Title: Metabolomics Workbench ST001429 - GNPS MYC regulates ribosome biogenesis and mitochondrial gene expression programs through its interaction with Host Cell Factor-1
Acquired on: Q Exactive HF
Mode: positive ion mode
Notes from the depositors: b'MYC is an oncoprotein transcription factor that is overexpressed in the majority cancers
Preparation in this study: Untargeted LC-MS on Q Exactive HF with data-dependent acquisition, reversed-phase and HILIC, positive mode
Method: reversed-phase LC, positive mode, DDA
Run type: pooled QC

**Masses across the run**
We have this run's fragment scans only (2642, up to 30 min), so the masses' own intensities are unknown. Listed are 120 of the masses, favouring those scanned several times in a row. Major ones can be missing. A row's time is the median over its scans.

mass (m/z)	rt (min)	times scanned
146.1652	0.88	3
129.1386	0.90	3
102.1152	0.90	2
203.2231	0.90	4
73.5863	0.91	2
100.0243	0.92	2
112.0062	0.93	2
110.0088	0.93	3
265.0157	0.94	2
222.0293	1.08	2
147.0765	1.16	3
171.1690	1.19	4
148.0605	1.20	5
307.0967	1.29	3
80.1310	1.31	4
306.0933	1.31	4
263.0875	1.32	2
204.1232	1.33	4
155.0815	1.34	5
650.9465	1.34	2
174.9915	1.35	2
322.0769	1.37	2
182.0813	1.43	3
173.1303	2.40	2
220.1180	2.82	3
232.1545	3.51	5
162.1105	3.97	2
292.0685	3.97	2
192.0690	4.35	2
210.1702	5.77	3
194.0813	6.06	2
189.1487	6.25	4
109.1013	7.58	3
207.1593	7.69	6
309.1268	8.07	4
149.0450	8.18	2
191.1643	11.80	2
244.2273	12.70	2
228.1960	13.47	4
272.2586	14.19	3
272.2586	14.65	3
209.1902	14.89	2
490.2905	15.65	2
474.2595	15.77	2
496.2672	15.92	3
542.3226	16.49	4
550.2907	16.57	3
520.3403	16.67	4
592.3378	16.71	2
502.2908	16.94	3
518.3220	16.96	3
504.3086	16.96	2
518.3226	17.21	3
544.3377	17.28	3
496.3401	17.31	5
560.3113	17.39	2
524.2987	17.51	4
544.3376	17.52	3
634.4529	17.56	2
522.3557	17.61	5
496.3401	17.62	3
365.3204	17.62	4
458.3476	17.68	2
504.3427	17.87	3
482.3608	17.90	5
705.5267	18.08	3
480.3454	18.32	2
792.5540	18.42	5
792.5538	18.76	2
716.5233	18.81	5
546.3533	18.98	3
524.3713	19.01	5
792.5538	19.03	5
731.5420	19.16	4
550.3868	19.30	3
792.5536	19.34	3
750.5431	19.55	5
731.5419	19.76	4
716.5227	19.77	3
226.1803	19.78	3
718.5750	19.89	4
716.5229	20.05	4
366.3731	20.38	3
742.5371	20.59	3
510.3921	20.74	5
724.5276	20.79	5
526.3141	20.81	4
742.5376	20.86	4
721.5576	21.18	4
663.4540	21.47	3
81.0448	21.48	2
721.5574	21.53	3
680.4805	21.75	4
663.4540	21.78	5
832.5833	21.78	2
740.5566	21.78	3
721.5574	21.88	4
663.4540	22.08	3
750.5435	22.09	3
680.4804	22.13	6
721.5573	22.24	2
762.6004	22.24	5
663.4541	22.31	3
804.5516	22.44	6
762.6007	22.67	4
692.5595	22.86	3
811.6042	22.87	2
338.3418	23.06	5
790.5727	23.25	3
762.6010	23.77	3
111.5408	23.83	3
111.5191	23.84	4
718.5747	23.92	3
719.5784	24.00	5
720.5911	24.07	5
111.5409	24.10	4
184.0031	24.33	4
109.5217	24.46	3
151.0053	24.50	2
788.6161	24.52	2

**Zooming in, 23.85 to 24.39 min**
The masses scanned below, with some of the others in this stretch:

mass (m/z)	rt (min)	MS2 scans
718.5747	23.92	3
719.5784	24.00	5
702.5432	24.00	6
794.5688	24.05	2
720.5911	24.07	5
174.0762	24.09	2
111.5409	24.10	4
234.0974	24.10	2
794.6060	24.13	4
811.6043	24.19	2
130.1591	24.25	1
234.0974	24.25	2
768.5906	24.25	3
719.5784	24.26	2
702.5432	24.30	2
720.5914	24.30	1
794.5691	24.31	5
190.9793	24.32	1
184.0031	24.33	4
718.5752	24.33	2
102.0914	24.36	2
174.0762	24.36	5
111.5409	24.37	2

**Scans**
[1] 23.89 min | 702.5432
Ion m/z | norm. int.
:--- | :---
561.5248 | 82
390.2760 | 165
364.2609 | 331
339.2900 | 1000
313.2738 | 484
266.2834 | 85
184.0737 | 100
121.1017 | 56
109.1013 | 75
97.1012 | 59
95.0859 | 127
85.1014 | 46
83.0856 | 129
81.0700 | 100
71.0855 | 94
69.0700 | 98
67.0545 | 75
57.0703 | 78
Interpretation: The ion is C39H77NO7P+. Confidence 1.00. Likely class: Glycerophospholipids.
Assigned peaks: 57.0703: C4H9+; 67.0545: C5H7+; 69.0700: C5H9+; 71.0855: C5H11+; 81.0700: C6H9+; 83.0856: C6H11+; 85.1014: C6H13+; 95.0859: C7H11+; 97.1012: C7H13+; 109.1013: C8H13+; 121.1017: C9H13+; 184.0737: C5H15NO4P+; 266.2834: C18H36N+; 313.2738: C19H37O3+; 339.2900: C21H39O3+; 364.2609: C18H39NO4P+; 390.2760: C20H41NO4P+; 561.5248: C37H69O3+ loss of C2H8NO4P

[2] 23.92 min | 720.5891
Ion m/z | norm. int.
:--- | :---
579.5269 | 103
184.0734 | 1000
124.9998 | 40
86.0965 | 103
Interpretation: [M+H]+ of PC O-32:0, C40H82NO7P (rule-based lipid annotation).
Assigned peaks: 86.0965: C5H12N+; 124.9998: C2H6O4P+; 184.0734: C5H15NO4P+

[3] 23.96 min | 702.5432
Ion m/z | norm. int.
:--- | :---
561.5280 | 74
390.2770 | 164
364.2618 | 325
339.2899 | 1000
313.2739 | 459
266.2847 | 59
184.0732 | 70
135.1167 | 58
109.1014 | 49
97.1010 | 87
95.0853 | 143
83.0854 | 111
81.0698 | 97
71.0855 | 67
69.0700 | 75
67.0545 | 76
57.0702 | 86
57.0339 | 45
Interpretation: The ion is C39H77NO7P+. Confidence 1.00. Likely class: Glycerophospholipids.
Assigned peaks: 57.0339: C3H5O+; 57.0702: C4H9+; 67.0545: C5H7+; 69.0700: C5H9+; 71.0855: C5H11+; 81.0698: C6H9+; 83.0854: C6H11+; 95.0853: C7H11+; 97.1010: C7H13+; 109.1014: C8H13+; 135.1167: C10H15+; 184.0732: C5H15NO4P+; 266.2847: C18H36N+; 313.2739: C19H37O3+; 339.2899: C21H39O3+; 364.2618: C18H39NO4P+; 390.2770: C20H41NO4P+

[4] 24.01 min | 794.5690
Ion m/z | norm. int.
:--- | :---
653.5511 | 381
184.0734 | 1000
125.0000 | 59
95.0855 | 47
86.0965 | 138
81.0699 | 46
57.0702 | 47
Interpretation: The ion is C45H81NO8P+. Confidence 0.95. Likely class: Glycerophospholipids.
Assigned peaks: 57.0702: C4H9+; 81.0699: C6H9+; 86.0965: C5H12N+; 95.0855: C7H11+; 125.0000: C2H6O4P+; 184.0734: C5H15NO4P+; 653.5511: C43H73O4+ loss of C2H8NO4P

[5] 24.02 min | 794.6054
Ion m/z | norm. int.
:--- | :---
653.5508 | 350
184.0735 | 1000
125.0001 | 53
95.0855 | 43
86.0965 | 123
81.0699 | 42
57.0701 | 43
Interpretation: ether phosphatidylcholine; PC O-38:5; C46H84NO7P; [M+H]+.
Assigned peaks: 57.0701: C4H9+; 81.0699: C6H9+; 86.0965: C5H12N+; 95.0855: C7H11+; 125.0001: C2H6O4P+; 184.0735: C5H15NO4P+; 653.5508: C43H73O4+

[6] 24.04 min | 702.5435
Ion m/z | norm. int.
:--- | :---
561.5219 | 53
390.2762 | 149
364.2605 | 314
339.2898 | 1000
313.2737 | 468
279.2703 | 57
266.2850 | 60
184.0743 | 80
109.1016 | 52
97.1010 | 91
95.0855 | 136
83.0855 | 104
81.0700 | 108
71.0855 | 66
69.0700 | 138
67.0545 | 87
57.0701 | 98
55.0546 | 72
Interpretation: The ion is C39H77NO7P+. Confidence 1.00. Likely class: Glycerophospholipids.
Assigned peaks: 55.0546: C4H7+; 57.0701: C4H9+; 67.0545: C5H7+; 69.0700: C5H9+; 71.0855: C5H11+; 81.0700: C6H9+; 83.0855: C6H11+; 95.0855: C7H11+; 97.1010: C7H13+; 109.1016: C8H13+; 184.0743: C5H15NO4P+; 266.2850: C18H36N+; 313.2737: C19H37O3+; 339.2898: C21H39O3+; 364.2605: C18H39NO4P+; 390.2762: C20H41NO4P+

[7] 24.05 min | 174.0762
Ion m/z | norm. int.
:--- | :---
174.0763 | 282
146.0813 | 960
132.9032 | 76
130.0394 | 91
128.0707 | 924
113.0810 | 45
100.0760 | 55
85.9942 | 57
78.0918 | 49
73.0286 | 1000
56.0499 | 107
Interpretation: The ion is C7H12NO4+. Confidence 0.98.
Assigned peaks: 56.0499: C3H6N+ loss of C4H6O4; 73.0286: C3H5O2+ loss of C4H7NO2; 100.0760: C5H10NO+ loss of C2H2O3; 128.0707: C6H10NO2+ loss of CH2O2; 146.0813: C6H12NO3+ loss of CO; 174.0763: precursor

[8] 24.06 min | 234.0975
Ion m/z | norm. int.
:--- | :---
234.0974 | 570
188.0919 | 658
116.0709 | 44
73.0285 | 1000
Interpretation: The ion is C9H16NO6+. Confidence 0.99. Likely class: Carboxylic acids and derivatives.
Assigned peaks: 73.0285: C3H5O2+ loss of C6H11NO4; 116.0709: C5H10NO2+ loss of C4H6O4; 188.0919: C8H14NO4+ loss of CH2O2; 234.0974: precursor
Chance of each structure for C9H15NO6 [M+H]+: 42% 2-[bis(2-formyloxyethyl)amino]ethyl formate, O=COCCN(CCOC=O)CCOC=O; 5% 3-[bis(2-formyloxyethyl)amino]propanoic acid, O=COCCN(CCOC=O)CCC(=O)O; 4% 3-[bis(2-carboxyethyl)amino]propanoic acid, O=C(O)CCN(CCC(=O)O)CCC(=O)O; 49% something else

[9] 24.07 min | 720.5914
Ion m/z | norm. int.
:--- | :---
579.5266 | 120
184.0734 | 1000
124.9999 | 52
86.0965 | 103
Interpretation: ether phosphatidylcholine; PC O-32:0; C40H82NO7P; [M+H]+. Sum composition; the individual chains are not resolved.
Assigned peaks: 86.0965: C5H12N+; 124.9999: C2H6O4P+; 184.0734: C5H15NO4P+

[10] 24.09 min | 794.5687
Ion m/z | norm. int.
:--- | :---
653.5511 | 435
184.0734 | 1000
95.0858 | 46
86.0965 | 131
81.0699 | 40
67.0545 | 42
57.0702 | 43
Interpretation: The ion is C45H81NO8P+. Confidence 0.95. Likely class: Glycerophospholipids.
Assigned peaks: 57.0702: C4H9+; 67.0545: C5H7+; 81.0699: C6H9+; 86.0965: C5H12N+; 95.0858: C7H11+; 184.0734: C5H15NO4P+; 653.5511: C43H73O4+ loss of C2H8NO4P

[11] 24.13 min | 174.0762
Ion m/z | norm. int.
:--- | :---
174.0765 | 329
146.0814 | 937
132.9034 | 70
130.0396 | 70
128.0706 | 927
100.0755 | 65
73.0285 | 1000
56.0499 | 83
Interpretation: The ion is C7H12NO4+. Confidence 0.98.
Assigned peaks: 56.0499: C3H6N+ loss of C4H6O4; 73.0285: C3H5O2+ loss of C4H7NO2; 100.0755: C5H10NO+ loss of C2H2O3; 128.0706: C6H10NO2+ loss of CH2O2; 146.0814: C6H12NO3+ loss of CO; 174.0765: precursor

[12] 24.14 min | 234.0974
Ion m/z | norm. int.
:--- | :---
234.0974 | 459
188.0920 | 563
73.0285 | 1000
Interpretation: The ion is C9H16NO6+. Confidence 0.99. Likely class: Carboxylic acids and derivatives.
Assigned peaks: 73.0285: C3H5O2+ loss of C6H11NO4; 188.0920: C8H14NO4+ loss of CH2O2; 234.0974: precursor
Chance of each structure for C9H15NO6 [M+H]+: 42% 2-[bis(2-formyloxyethyl)amino]ethyl formate, O=COCCN(CCOC=O)CCOC=O; 5% 3-[bis(2-formyloxyethyl)amino]propanoic acid, O=COCCN(CCOC=O)CCC(=O)O; 4% 3-[bis(2-carboxyethyl)amino]propanoic acid, O=C(O)CCN(CCC(=O)O)CCC(=O)O; 49% something else

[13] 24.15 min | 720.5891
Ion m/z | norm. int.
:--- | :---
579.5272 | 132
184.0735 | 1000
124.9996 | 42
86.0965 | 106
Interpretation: Level 3: PC O-32:0 | C40H82NO7P | [M+H]+.
Assigned peaks: 86.0965: C5H12N+; 124.9996: C2H6O4P+; 184.0735: C5H15NO4P+

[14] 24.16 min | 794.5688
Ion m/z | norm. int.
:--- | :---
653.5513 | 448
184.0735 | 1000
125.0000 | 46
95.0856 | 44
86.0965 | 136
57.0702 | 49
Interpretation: The ion is C45H81NO8P+. Confidence 0.95. Likely class: Glycerophospholipids.
Assigned peaks: 57.0702: C4H9+; 86.0965: C5H12N+; 95.0856: C7H11+; 125.0000: C2H6O4P+; 184.0735: C5H15NO4P+; 653.5513: C43H73O4+ loss of C2H8NO4P

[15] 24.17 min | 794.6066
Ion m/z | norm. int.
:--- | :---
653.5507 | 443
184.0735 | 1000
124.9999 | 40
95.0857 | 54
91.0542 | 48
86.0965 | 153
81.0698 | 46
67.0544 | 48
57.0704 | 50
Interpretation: ether phosphatidylcholine; PC O-38:5; C46H84NO7P; [M+H]+. Only the total of carbons and double bonds is known.
Assigned peaks: 57.0704: C4H9+; 67.0544: C5H7+; 81.0698: C6H9+; 86.0965: C5H12N+; 91.0542: C7H7+; 95.0857: C7H11+; 124.9999: C2H6O4P+; 184.0735: C5H15NO4P+; 653.5507: C43H73O4+

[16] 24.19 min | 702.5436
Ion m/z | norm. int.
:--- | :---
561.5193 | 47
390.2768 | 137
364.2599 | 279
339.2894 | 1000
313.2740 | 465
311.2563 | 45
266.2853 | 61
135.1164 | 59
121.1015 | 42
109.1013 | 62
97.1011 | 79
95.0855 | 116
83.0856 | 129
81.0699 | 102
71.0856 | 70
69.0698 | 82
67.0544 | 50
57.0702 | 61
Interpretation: The ion is C39H77NO7P+. Confidence 1.00. Likely class: Glycerophospholipids.
Assigned peaks: 57.0702: C4H9+; 67.0544: C5H7+; 69.0698: C5H9+; 71.0856: C5H11+; 81.0699: C6H9+; 83.0856: C6H11+; 95.0855: C7H11+; 97.1011: C7H13+; 109.1013: C8H13+; 121.1015: C9H13+; 135.1164: C10H15+; 266.2853: C18H36N+; 313.2740: C19H37O3+; 339.2894: C21H39O3+; 390.2768: C20H41NO4P+

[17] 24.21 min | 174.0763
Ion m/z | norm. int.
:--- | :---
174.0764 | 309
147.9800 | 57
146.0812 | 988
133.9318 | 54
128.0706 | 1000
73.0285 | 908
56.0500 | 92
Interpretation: The ion is C7H12NO4+. Confidence 0.98.
Assigned peaks: 56.0500: C3H6N+ loss of C4H6O4; 73.0285: C3H5O2+ loss of C4H7NO2; 128.0706: C6H10NO2+ loss of CH2O2; 146.0812: C6H12NO3+ loss of CO; 174.0764: precursor

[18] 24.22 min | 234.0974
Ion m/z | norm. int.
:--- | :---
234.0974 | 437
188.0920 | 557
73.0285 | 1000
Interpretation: The ion is C9H16NO6+. Confidence 0.99. Likely class: Carboxylic acids and derivatives.
Assigned peaks: 73.0285: C3H5O2+ loss of C6H11NO4; 188.0920: C8H14NO4+ loss of CH2O2; 234.0974: precursor
Chance of each structure for C9H15NO6 [M+H]+: 42% 2-[bis(2-formyloxyethyl)amino]ethyl formate, O=COCCN(CCOC=O)CCOC=O; 5% 3-[bis(2-formyloxyethyl)amino]propanoic acid, O=COCCN(CCOC=O)CCC(=O)O; 4% 3-[bis(2-carboxyethyl)amino]propanoic acid, O=C(O)CCN(CCC(=O)O)CCC(=O)O; 49% something else

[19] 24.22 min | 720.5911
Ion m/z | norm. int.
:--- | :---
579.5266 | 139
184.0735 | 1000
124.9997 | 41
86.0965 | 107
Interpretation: Lipid: PC O-32:0 (C40H82NO7P, [M+H]+).
Assigned peaks: 86.0965: C5H12N+; 124.9997: C2H6O4P+; 184.0735: C5H15NO4P+

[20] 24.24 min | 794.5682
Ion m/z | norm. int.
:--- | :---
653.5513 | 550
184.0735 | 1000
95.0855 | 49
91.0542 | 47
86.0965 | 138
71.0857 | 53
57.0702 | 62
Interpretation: The ion is C45H81NO8P+. Confidence 0.95. Likely class: Glycerophospholipids.
Assigned peaks: 57.0702: C4H9+; 71.0857: C5H11+; 86.0965: C5H12N+; 91.0542: C7H7+; 95.0855: C7H11+; 184.0735: C5H15NO4P+; 653.5513: C43H73O4+ loss of C2H8NO4P

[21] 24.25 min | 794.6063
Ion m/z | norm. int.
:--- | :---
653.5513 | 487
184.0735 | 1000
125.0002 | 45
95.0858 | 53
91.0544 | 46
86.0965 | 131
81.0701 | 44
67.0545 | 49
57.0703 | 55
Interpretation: [M+H]+ of PC O-38:5, C46H84NO7P (rule-based lipid annotation).
Assigned peaks: 57.0703: C4H9+; 67.0545: C5H7+; 81.0701: C6H9+; 86.0965: C5H12N+; 91.0544: C7H7+; 95.0858: C7H11+; 125.0002: C2H6O4P+; 184.0735: C5H15NO4P+; 653.5513: C43H73O4+

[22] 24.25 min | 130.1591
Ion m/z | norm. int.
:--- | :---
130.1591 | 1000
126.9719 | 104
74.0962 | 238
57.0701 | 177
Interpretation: The ion is C8H20N+. Confidence 1.00. Likely class: Organonitrogen compounds.
Assigned peaks: 57.0701: C4H9+ loss of C4H11N; 74.0962: C4H12N+ loss of C4H8; 130.1591: precursor

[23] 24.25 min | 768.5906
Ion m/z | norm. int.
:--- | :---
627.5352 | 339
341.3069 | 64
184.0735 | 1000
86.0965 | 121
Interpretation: ether phosphatidylcholine; PC O-36:4; C44H82NO7P; [M+H]+. Sum composition; the individual chains are not resolved.
Assigned peaks: 86.0965: C5H12N+; 184.0735: C5H15NO4P+; 627.5352: C41H71O4+

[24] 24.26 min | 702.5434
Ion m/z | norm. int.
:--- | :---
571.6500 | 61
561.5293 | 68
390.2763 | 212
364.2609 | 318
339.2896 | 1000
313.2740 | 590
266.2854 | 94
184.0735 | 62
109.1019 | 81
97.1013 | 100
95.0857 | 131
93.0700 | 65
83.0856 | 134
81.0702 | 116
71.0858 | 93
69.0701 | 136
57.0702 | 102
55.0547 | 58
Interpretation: The ion is C39H77NO7P+. Confidence 1.00. Likely class: Glycerophospholipids.
Assigned peaks: 55.0547: C4H7+; 57.0702: C4H9+; 69.0701: C5H9+; 71.0858: C5H11+; 81.0702: C6H9+; 83.0856: C6H11+; 93.0700: C7H9+; 95.0857: C7H11+; 97.1013: C7H13+; 109.1019: C8H13+; 184.0735: C5H15NO4P+; 266.2854: C18H36N+; 313.2740: C19H37O3+; 339.2896: C21H39O3+; 364.2609: C18H39NO4P+; 390.2763: C20H41NO4P+

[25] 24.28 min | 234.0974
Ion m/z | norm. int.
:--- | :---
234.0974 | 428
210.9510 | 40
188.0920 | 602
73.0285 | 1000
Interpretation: The ion is C9H16NO6+. Confidence 0.99. Likely class: Carboxylic acids and derivatives.
Assigned peaks: 73.0285: C3H5O2+ loss of C6H11NO4; 188.0920: C8H14NO4+ loss of CH2O2; 234.0974: precursor
Chance of each structure for C9H15NO6 [M+H]+: 42% 2-[bis(2-formyloxyethyl)amino]ethyl formate, O=COCCN(CCOC=O)CCOC=O; 5% 3-[bis(2-formyloxyethyl)amino]propanoic acid, O=COCCN(CCOC=O)CCC(=O)O; 4% 3-[bis(2-carboxyethyl)amino]propanoic acid, O=C(O)CCN(CCC(=O)O)CCC(=O)O; 49% something else

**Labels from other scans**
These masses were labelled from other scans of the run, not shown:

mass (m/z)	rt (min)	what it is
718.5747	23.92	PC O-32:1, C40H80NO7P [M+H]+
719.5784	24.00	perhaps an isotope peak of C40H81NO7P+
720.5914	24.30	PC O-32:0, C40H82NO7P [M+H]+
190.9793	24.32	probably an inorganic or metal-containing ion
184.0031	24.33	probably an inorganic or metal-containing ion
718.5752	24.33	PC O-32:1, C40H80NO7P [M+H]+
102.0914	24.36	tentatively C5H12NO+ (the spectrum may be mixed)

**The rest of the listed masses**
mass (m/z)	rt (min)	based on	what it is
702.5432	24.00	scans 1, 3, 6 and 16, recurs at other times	C39H77NO7P+ (perhaps background, or a peak's tail)
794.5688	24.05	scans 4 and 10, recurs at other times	C45H81NO8P+ (perhaps background, or a peak's tail)
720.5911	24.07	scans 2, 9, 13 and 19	PC O-32:0, C40H82NO7P [M+H]+
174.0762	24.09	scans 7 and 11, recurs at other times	C7H12NO4+ (perhaps background, or a peak's tail)
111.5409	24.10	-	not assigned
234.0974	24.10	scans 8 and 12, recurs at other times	C9H16NO6+ (perhaps background, or a peak's tail)
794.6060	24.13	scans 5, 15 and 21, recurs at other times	PC O-38:5, C46H84NO7P [M+H]+ (perhaps background, or a peak's tail)
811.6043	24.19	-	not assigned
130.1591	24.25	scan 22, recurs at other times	C8H20N+ (perhaps background, or a peak's tail)
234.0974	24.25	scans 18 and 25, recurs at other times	C9H16NO6+ (perhaps background, or a peak's tail)
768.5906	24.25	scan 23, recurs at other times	PC O-36:4, C44H82NO7P [M+H]+ (perhaps background, or a peak's tail)
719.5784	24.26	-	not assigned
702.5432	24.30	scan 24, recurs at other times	C39H77NO7P+ (perhaps background, or a peak's tail)
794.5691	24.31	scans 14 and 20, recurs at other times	C45H81NO8P+ (perhaps background, or a peak's tail)
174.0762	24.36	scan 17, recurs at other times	C7H12NO4+ (perhaps background, or a peak's tail)
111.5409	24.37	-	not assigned